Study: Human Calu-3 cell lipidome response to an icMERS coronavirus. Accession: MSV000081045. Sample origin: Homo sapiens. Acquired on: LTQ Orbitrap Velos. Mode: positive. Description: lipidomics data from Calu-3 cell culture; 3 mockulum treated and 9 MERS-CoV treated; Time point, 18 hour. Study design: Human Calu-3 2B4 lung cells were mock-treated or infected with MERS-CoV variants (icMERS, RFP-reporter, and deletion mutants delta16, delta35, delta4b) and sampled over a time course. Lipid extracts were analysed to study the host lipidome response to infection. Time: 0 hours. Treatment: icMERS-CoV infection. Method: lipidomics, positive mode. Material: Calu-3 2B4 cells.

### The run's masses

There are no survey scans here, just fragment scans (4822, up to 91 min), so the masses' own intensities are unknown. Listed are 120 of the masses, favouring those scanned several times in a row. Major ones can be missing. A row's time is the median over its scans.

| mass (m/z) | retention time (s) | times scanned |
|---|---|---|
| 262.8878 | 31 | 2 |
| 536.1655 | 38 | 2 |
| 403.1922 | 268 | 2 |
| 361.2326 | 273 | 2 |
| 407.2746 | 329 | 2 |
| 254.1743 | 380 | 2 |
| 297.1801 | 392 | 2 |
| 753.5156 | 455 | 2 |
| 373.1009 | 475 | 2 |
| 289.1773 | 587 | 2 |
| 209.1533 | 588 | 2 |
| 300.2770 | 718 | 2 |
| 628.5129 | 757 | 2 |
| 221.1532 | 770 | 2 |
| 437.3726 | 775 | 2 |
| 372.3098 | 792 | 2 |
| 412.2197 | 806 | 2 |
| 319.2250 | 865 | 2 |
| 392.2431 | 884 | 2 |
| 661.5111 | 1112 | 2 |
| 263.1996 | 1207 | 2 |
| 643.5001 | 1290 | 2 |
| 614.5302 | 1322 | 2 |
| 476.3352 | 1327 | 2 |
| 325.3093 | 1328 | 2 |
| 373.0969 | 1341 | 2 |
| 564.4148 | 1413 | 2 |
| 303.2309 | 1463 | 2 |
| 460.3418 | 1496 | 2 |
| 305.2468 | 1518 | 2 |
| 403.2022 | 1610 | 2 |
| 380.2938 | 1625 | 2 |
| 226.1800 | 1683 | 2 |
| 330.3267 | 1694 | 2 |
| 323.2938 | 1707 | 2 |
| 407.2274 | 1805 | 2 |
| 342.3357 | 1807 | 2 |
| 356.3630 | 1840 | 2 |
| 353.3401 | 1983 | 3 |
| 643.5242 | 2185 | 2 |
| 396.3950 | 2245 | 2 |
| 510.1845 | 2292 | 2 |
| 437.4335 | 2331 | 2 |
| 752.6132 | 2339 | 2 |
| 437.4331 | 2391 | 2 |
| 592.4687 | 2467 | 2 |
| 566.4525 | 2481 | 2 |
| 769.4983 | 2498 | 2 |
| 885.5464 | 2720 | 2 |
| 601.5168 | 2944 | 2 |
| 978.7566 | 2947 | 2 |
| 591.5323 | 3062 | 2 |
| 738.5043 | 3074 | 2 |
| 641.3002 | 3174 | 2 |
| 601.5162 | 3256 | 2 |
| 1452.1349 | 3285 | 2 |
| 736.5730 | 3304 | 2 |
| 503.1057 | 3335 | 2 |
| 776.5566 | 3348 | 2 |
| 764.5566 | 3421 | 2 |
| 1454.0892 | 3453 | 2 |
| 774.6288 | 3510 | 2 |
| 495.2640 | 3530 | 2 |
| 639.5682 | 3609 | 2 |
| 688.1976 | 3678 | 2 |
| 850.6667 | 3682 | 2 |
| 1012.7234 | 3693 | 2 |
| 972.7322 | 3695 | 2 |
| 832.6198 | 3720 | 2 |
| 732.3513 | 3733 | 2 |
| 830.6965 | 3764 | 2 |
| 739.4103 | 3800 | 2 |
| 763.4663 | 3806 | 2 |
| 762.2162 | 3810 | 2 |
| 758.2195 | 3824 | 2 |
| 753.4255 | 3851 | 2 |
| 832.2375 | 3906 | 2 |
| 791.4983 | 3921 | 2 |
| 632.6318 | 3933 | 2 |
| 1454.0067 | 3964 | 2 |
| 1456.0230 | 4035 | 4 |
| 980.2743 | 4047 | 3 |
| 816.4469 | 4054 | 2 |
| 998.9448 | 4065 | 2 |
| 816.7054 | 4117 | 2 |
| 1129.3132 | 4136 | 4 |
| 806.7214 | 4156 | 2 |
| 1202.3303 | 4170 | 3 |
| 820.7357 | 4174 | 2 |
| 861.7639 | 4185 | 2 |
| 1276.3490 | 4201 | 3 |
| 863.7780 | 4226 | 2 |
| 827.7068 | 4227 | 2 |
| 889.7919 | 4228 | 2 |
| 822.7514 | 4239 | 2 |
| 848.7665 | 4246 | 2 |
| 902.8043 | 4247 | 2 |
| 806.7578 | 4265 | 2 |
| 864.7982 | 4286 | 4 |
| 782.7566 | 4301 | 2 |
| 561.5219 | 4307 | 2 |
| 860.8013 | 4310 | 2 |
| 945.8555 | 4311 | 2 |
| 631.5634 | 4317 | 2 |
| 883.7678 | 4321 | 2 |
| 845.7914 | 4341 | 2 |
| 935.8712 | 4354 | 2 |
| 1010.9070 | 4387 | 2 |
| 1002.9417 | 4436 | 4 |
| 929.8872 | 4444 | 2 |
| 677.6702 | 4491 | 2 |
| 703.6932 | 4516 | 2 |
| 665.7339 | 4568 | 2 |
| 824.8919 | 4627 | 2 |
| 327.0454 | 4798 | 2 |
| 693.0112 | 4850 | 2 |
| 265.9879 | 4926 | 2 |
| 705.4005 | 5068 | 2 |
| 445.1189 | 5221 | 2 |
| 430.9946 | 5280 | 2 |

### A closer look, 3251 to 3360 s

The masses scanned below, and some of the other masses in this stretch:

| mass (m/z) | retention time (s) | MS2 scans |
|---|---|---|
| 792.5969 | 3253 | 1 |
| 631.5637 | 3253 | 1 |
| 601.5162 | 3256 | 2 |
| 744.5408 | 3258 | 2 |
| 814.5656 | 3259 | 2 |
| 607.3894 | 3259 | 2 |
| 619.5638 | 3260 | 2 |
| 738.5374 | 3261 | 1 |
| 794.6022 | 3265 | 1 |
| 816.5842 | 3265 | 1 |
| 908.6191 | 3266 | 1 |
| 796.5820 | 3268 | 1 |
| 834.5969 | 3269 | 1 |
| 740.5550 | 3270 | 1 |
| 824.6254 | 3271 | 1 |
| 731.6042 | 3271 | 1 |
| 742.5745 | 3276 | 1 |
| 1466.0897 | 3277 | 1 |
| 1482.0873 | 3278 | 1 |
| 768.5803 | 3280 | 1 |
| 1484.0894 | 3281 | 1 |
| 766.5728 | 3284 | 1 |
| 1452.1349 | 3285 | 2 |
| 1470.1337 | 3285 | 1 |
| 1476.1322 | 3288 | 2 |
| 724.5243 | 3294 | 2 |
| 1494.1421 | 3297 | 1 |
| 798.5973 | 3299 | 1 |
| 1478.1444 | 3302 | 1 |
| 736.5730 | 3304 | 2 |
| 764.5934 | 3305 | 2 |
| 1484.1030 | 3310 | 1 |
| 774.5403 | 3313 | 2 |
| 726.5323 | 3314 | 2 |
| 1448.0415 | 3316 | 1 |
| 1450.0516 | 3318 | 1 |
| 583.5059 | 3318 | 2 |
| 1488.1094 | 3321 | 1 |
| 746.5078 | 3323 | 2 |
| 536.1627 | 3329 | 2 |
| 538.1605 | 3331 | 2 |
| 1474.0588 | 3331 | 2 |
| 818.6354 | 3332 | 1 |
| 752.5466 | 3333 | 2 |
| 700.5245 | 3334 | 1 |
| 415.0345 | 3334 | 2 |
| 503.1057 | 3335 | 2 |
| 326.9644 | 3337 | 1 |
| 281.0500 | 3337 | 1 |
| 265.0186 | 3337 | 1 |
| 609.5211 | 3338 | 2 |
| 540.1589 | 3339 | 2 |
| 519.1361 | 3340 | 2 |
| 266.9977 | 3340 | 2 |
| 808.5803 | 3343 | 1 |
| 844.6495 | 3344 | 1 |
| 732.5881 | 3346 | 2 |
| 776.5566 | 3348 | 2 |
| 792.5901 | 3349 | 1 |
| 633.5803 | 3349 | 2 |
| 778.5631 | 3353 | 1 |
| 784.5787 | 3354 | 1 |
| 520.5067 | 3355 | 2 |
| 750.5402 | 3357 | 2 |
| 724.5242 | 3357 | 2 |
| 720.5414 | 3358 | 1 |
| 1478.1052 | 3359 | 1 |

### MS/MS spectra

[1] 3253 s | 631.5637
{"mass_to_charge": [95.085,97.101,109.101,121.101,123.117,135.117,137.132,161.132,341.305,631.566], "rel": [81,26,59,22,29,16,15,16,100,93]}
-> C41H75O4+; most likely C41H76O5 as [M+H-H2O]+. No structure assigned. Estimated probability 0.91. Likely class: Glycerolipids.
Fragment ions: 95.085 C7H11+ | 97.101 C7H13+ | 109.101 C8H13+ | 121.101 C9H13+ | 123.117 C9H15+ | 135.117 C10H15+ | 137.132 C10H17+ | 161.132 C12H17+ | 341.305 C21H41O3+ | 631.566 C41H75O4+ precursor

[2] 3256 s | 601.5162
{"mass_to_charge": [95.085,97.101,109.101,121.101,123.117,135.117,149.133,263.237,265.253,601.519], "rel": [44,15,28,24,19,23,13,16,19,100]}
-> C39H69O4+; most likely C39H70O5 as [M+H-H2O]+. No structure assigned. Estimated probability 0.84.
Fragment ions: 95.085 C7H11+ | 97.101 C7H13+ | 109.101 C8H13+ | 121.101 C9H13+ | 123.117 C9H15+ | 135.117 C10H15+ | 149.133 C11H17+ | 263.237 C18H31O+ | 265.253 C18H33O+ | 601.519 C39H69O4+ precursor

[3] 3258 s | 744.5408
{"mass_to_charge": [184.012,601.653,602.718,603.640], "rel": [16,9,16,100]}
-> Tentative composition C41H77NO8P+. What was isolated is the M+2 isotope of that ion.

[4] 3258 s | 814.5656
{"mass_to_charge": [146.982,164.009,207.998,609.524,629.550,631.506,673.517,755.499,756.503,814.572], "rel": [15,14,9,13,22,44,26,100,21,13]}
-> Tentatively the lipid PC O-38:6 (C46H82NO7P, [M+Na]+). A better scan would help confirm this. Estimated probability 0.64.
Fragment ions: 146.982 C2H5NaO4P+ | 164.009 C2H8NNaO4P+ | 207.998 C3H8NNaO6P+ | 755.499 C43H73NaO7P+ | 814.572 C46H82NNaO7P+ precursor

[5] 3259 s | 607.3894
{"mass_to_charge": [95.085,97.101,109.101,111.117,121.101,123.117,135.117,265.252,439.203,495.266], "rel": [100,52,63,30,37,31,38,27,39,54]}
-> C38H56O4P+; most likely C38H55O4P as [M+H]+. No structure assigned. A better scan would help confirm this. Estimated probability 0.82.
Candidates for C38H55O4P [M+H]+, with the chance of each: 13% CC(C)(C)c1ccc(OP(=O)(Oc2ccc(C(C)(C)C)cc2C(C)(C)C)Oc2ccc(C(C)(C)C)cc2C(C)(C)C)cc1 (in silico) | 3% (2-tert-butylphenyl) bis(2,4-ditert-butylphenyl) phosphate, CC(C)(C)c1ccc(OP(=O)(Oc2ccccc2C(C)(C)C)Oc2ccc(C(C)(C)C)cc2C(C)(C)C)c(C(C)(C)C)c1 | 84% none of these
Fragment ions: 95.085 C7H11+ | 97.101 C7H13+ | 109.101 C8H13+ | 111.117 C8H15+ | 121.101 C9H13+ | 123.117 C9H15+ | 135.117 C10H15+ | 265.252 C18H33O+ | 439.203 C26H32O4P+ | 495.266 C30H40O4P+

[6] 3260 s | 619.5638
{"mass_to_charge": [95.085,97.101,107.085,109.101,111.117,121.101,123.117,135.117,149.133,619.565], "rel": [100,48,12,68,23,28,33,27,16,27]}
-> C40H75O4+; most likely C40H76O5 as [M+H-H2O]+. No structure assigned. Estimated probability 0.92. Likely class: Glycerolipids.
Fragment ions: 95.085 C7H11+ | 97.101 C7H13+ | 107.085 C8H11+ | 109.101 C8H13+ | 111.117 C8H15+ | 121.101 C9H13+ | 123.117 C9H15+ | 135.117 C10H15+ | 149.133 C11H17+ | 619.565 C40H75O4+ precursor

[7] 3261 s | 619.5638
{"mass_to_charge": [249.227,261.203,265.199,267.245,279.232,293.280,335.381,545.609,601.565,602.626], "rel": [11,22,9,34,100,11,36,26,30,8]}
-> The ion is C40H75O4+. A better scan would help confirm this.

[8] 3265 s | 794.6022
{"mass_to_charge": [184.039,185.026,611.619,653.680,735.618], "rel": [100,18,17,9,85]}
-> Likely the lipid PC O-38:5 (C46H84NO7P, [M+H]+). A better scan would help confirm this. Estimated probability 0.80.
Fragment ions: 184.039 C11H6NO2+

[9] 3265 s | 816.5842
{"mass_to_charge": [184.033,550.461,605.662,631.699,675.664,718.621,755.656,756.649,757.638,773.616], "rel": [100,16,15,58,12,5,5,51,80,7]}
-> Appears at about the same time as scan 8, and together they fit one molecule, C46H84NO7P, as [M+H]+ there and [M+Na]+ here. So this ion is probably C46H84NNaO7P+.

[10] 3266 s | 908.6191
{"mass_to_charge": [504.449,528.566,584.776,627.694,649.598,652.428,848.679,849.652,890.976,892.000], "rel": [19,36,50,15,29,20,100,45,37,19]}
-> Tentative composition C47H91NO13P+. A better scan would help confirm this.

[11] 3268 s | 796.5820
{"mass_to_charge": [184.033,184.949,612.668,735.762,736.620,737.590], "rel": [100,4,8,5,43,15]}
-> Tentative composition C45H83NO8P+. A better scan would help confirm this.

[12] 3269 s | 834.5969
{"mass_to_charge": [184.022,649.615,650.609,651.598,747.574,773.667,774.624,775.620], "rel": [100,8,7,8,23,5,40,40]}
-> Tentative composition C48H85NO8P+. A better scan would help confirm this.

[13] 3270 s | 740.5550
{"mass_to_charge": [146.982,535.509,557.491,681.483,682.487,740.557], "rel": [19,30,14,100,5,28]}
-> Tentatively the lipid PC O-32:1 (C40H80NO7P, [M+Na]+). Estimated probability 0.55.
Fragment ions: 146.982 C2H5NaO4P+ | 535.509 C35H67O3+ | 681.483 C37H71NaO7P+ | 740.557 C40H80NNaO7P+ precursor

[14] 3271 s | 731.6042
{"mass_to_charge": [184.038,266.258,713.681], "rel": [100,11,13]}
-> The ion is C41H84N2O6P+. A better scan would help confirm this.

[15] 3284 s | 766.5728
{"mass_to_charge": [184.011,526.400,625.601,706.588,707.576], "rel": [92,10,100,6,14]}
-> Tentative composition C44H81NO7P+. A better scan would help confirm this.

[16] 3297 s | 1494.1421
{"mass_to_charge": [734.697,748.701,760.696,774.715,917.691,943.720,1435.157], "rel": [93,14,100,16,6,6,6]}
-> Tentative composition C80H164N2NaO16P2+. This ion alone may not settle the call. Much of the strong signal is not assigned to this ion.

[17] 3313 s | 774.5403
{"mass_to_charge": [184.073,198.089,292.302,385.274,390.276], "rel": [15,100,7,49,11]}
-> The ion is C45H77NO7P+. Estimated probability 0.91. Likely class: Glycerophospholipids.
Fragment ions: 184.073 C5H15NO4P+ | 198.089 C6H17NO4P+ | 385.274 C25H37O3+ | 390.276 C20H41NO4P+

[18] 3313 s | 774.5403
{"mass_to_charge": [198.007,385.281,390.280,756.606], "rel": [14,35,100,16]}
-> Tentative composition C45H77NO7P+. Estimated probability 0.82.
Fragment ions: 198.007 C8H7O4P+• | 390.280 C27H36NO+

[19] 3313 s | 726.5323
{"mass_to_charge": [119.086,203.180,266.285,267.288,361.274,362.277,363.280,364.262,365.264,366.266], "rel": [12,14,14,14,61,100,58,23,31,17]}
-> The ion is C41H75NO7P+. Estimated probability 0.92. Likely class: Glycerophospholipids. What was isolated is the M+2 isotope of that ion.

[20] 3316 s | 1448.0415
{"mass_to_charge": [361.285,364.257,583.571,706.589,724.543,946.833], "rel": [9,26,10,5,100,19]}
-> The ion is C82H149N2O14P2+. This ion alone may not settle the call. Much of the strong signal is not assigned to this ion.

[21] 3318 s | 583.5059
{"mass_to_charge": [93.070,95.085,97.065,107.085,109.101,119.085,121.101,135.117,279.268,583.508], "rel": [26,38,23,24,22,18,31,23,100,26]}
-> Tentative composition C39H67O3+. Estimated probability 0.51.
Fragment ions: 93.070 C7H9+ | 95.085 C7H11+ | 97.065 C6H9O+ | 107.085 C8H11+ | 109.101 C8H13+ | 119.085 C9H11+ | 121.101 C9H13+ | 135.117 C10H15+ | 279.268 C19H35O+ | 583.508 C39H67O3+ precursor

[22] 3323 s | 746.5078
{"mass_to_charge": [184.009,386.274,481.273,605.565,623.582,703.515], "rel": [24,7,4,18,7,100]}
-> Tentative composition C41H74NNaO7P+. A better scan would help confirm this. Much of the strong signal is not assigned to this ion.

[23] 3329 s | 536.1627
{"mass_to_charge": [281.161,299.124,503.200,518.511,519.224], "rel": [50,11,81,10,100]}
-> Likely siloxane background ion. A better scan would help confirm this. Estimated probability 0.93.

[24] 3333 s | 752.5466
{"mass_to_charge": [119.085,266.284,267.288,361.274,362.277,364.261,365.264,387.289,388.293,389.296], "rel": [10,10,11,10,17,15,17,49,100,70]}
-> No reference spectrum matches. Formula: undetermined. Low-mass fragments fit 119.085 C9H11+.

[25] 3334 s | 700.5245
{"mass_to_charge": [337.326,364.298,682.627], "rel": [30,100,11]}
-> The ion is C39H75NO7P+. Estimated probability 0.97. Likely class: Glycerophospholipids. A better scan would help confirm this.
Fragment ions: 364.298 C19H43NO3P+

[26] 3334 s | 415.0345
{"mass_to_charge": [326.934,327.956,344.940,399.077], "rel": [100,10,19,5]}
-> Likely inorganic or metal-containing ion. Estimated probability 0.80.

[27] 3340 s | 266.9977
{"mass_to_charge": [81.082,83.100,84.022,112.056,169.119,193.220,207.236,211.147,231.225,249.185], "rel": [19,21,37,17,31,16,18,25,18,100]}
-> Likely inorganic or metal-containing ion. A better scan would help confirm this. Estimated probability 0.78.

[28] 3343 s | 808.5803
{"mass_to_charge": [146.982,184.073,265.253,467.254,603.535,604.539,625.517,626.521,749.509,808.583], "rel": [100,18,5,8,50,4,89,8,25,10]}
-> The ion is C44H84NNaO8P+. Estimated probability 0.95. Likely class: Glycerophospholipids.
Fragment ions: 146.982 C2H5NaO4P+ | 265.253 C18H33O+ | 467.254 C23H41NaO6P+ | 749.509 C41H75NaO8P+ | 808.583 C44H84NNaO8P+ precursor

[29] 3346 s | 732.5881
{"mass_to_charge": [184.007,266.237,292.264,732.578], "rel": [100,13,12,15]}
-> Tentative composition C41H83NO7P+. A better scan would help confirm this.

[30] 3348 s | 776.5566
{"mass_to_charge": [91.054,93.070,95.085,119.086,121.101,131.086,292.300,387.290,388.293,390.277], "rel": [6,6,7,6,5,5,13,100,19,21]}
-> The ion is C45H79NO7P+. Estimated probability 1.00. Likely class: Glycerophospholipids.
Fragment ions: 91.054 C7H7+ | 93.070 C7H9+ | 95.085 C7H11+ | 119.086 C9H11+ | 121.101 C9H13+ | 131.086 C10H11+ | 292.300 C20H38N+ | 387.290 C25H39O3+ | 390.277 C20H41NO4P+

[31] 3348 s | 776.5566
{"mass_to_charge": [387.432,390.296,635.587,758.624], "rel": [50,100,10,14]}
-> Tentative composition C45H79NO7P+.

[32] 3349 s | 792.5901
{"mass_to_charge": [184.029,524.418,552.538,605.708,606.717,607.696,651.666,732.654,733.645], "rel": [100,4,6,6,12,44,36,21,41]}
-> Tentative composition C46H83NO7P+. A better scan would help confirm this. Much of the strong signal is not assigned to this ion.

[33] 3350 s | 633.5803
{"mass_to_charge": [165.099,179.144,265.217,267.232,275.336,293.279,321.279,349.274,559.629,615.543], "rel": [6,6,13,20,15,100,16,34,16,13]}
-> Tentative composition C41H77O4+.

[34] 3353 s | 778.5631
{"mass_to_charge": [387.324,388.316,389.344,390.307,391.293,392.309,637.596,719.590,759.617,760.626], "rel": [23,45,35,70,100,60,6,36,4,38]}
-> The ion is C45H79NO7P+. What was isolated is the M+2 isotope of that ion.

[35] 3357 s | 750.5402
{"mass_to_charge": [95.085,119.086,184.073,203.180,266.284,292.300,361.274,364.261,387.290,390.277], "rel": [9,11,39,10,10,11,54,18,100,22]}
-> The ion is C43H77NO7P+. Estimated probability 1.00.
Fragment ions: 95.085 C7H11+ | 119.086 C9H11+ | 184.073 C5H15NO4P+ | 203.180 C15H23+ | 266.284 C18H36N+ | 292.300 C20H38N+ | 361.274 C23H37O3+ | 364.261 C18H39NO4P+ | 387.290 C25H39O3+ | 390.277 C20H41NO4P+

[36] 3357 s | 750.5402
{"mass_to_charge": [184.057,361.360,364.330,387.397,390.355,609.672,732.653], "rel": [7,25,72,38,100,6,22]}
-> The ion is C43H77NO7P+. A better scan would help confirm this.

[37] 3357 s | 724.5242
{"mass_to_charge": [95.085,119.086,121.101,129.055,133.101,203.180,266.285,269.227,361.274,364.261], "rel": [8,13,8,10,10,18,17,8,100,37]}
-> The ion is C41H75NO7P+. Estimated probability 1.00. Likely class: Glycerophospholipids.
Fragment ions: 95.085 C7H11+ | 119.086 C9H11+ | 121.101 C9H13+ | 129.055 C6H9O3+ | 133.101 C10H13+ | 203.180 C15H23+ | 266.285 C18H36N+ | 269.227 C20H29+ | 361.274 C23H37O3+ | 364.261 C18H39NO4P+

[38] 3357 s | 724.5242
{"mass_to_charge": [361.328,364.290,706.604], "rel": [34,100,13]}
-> Likely the lipid PE 36:3 (C41H76NO8P, [M+H-H2O]+). A better scan would help confirm this. Estimated probability 0.75.

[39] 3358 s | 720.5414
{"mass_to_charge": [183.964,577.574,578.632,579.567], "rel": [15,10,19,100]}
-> Tentative composition C39H77NO8P+. What was isolated is the M+2 isotope of that ion.

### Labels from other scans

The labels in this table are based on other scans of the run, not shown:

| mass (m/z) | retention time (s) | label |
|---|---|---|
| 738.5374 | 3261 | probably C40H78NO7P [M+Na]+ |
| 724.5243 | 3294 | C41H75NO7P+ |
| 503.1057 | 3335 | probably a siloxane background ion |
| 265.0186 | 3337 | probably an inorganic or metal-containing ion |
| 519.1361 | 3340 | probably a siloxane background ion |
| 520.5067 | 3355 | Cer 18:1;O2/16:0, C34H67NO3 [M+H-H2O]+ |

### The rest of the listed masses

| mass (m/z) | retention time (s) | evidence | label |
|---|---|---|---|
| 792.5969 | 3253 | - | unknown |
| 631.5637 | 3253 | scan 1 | probably C41H76O5 [M+H-H2O]+ |
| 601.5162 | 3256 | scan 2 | probably C39H70O5 [M+H-H2O]+ |
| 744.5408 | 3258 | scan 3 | perhaps an isotope peak of C41H77NO8P+ |
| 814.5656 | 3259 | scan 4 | tentatively PC O-38:6, C46H82NO7P [M+Na]+ |
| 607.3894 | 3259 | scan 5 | probably C38H55O4P [M+H]+ |
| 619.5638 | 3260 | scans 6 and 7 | probably C40H76O5 [M+H-H2O]+ |
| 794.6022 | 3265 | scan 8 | likely PC O-38:5, C46H84NO7P [M+H]+ |
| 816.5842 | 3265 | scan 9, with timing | probably [M+Na]+ of the molecule that gives 794.6022 (likely PC O-38:5) |
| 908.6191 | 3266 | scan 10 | tentatively C47H91NO13P+ |
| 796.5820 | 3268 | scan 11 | tentatively C45H83NO8P+ |
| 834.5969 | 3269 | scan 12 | tentatively C48H85NO8P+ |
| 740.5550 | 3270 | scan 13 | tentatively PC O-32:1, C40H80NO7P [M+Na]+ |
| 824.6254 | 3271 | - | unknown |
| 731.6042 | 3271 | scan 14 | probably C41H84N2O6P+ |
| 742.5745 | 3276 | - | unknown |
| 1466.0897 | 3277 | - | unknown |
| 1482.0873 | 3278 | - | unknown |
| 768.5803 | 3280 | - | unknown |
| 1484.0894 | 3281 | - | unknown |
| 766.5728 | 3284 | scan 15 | tentatively C44H81NO7P+ |
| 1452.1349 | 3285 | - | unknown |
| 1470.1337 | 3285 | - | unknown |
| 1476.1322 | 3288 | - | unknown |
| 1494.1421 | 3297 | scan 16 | tentatively C80H164N2NaO16P2+ (the spectrum may be mixed) |
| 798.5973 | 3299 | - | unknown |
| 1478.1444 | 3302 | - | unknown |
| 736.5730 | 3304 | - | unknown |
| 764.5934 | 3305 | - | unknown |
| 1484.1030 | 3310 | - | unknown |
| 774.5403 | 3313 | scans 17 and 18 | C45H77NO7P+ |
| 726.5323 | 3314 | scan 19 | perhaps an isotope peak of C41H75NO7P+ |
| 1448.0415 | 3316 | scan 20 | probably C82H149N2O14P2+ (the spectrum may be mixed) |
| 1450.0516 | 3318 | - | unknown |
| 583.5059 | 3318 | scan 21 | tentatively C39H67O3+ |
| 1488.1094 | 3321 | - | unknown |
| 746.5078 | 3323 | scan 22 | tentatively C41H74NNaO7P+ (the spectrum may be mixed) |
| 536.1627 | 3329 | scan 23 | probably a siloxane background ion |
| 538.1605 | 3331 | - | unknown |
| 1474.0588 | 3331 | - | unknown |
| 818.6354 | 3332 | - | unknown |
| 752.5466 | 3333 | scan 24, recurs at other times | unknown (perhaps background, or a peak's tail) |
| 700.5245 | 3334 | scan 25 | probably C39H75NO7P+ |
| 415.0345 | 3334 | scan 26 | probably an inorganic or metal-containing ion |
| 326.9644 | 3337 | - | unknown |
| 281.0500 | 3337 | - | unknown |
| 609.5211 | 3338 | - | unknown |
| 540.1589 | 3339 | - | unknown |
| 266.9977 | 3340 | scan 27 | probably an inorganic or metal-containing ion |
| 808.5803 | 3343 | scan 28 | C44H84NNaO8P+ |
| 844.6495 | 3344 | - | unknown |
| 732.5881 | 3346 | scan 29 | tentatively C41H83NO7P+ |
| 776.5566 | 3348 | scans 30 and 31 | C45H79NO7P+ |
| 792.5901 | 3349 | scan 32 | tentatively C46H83NO7P+ (the spectrum may be mixed) |
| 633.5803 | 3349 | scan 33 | tentatively C41H77O4+ |
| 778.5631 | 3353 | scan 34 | perhaps an isotope peak of C45H79NO7P+ |
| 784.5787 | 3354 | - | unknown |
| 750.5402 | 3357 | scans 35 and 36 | C43H77NO7P+ |
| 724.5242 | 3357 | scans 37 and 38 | likely PE 36:3, C41H76NO8P [M+H-H2O]+ |
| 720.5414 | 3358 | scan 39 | perhaps an isotope peak of C39H77NO8P+ |
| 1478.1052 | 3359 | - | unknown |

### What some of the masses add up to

- At 3265 s, 2 masses probably come from one molecule, likely PC O-38:5 (C46H84NO7P): 794.6022 [M+H]+ and 816.5842 [M+Na]+.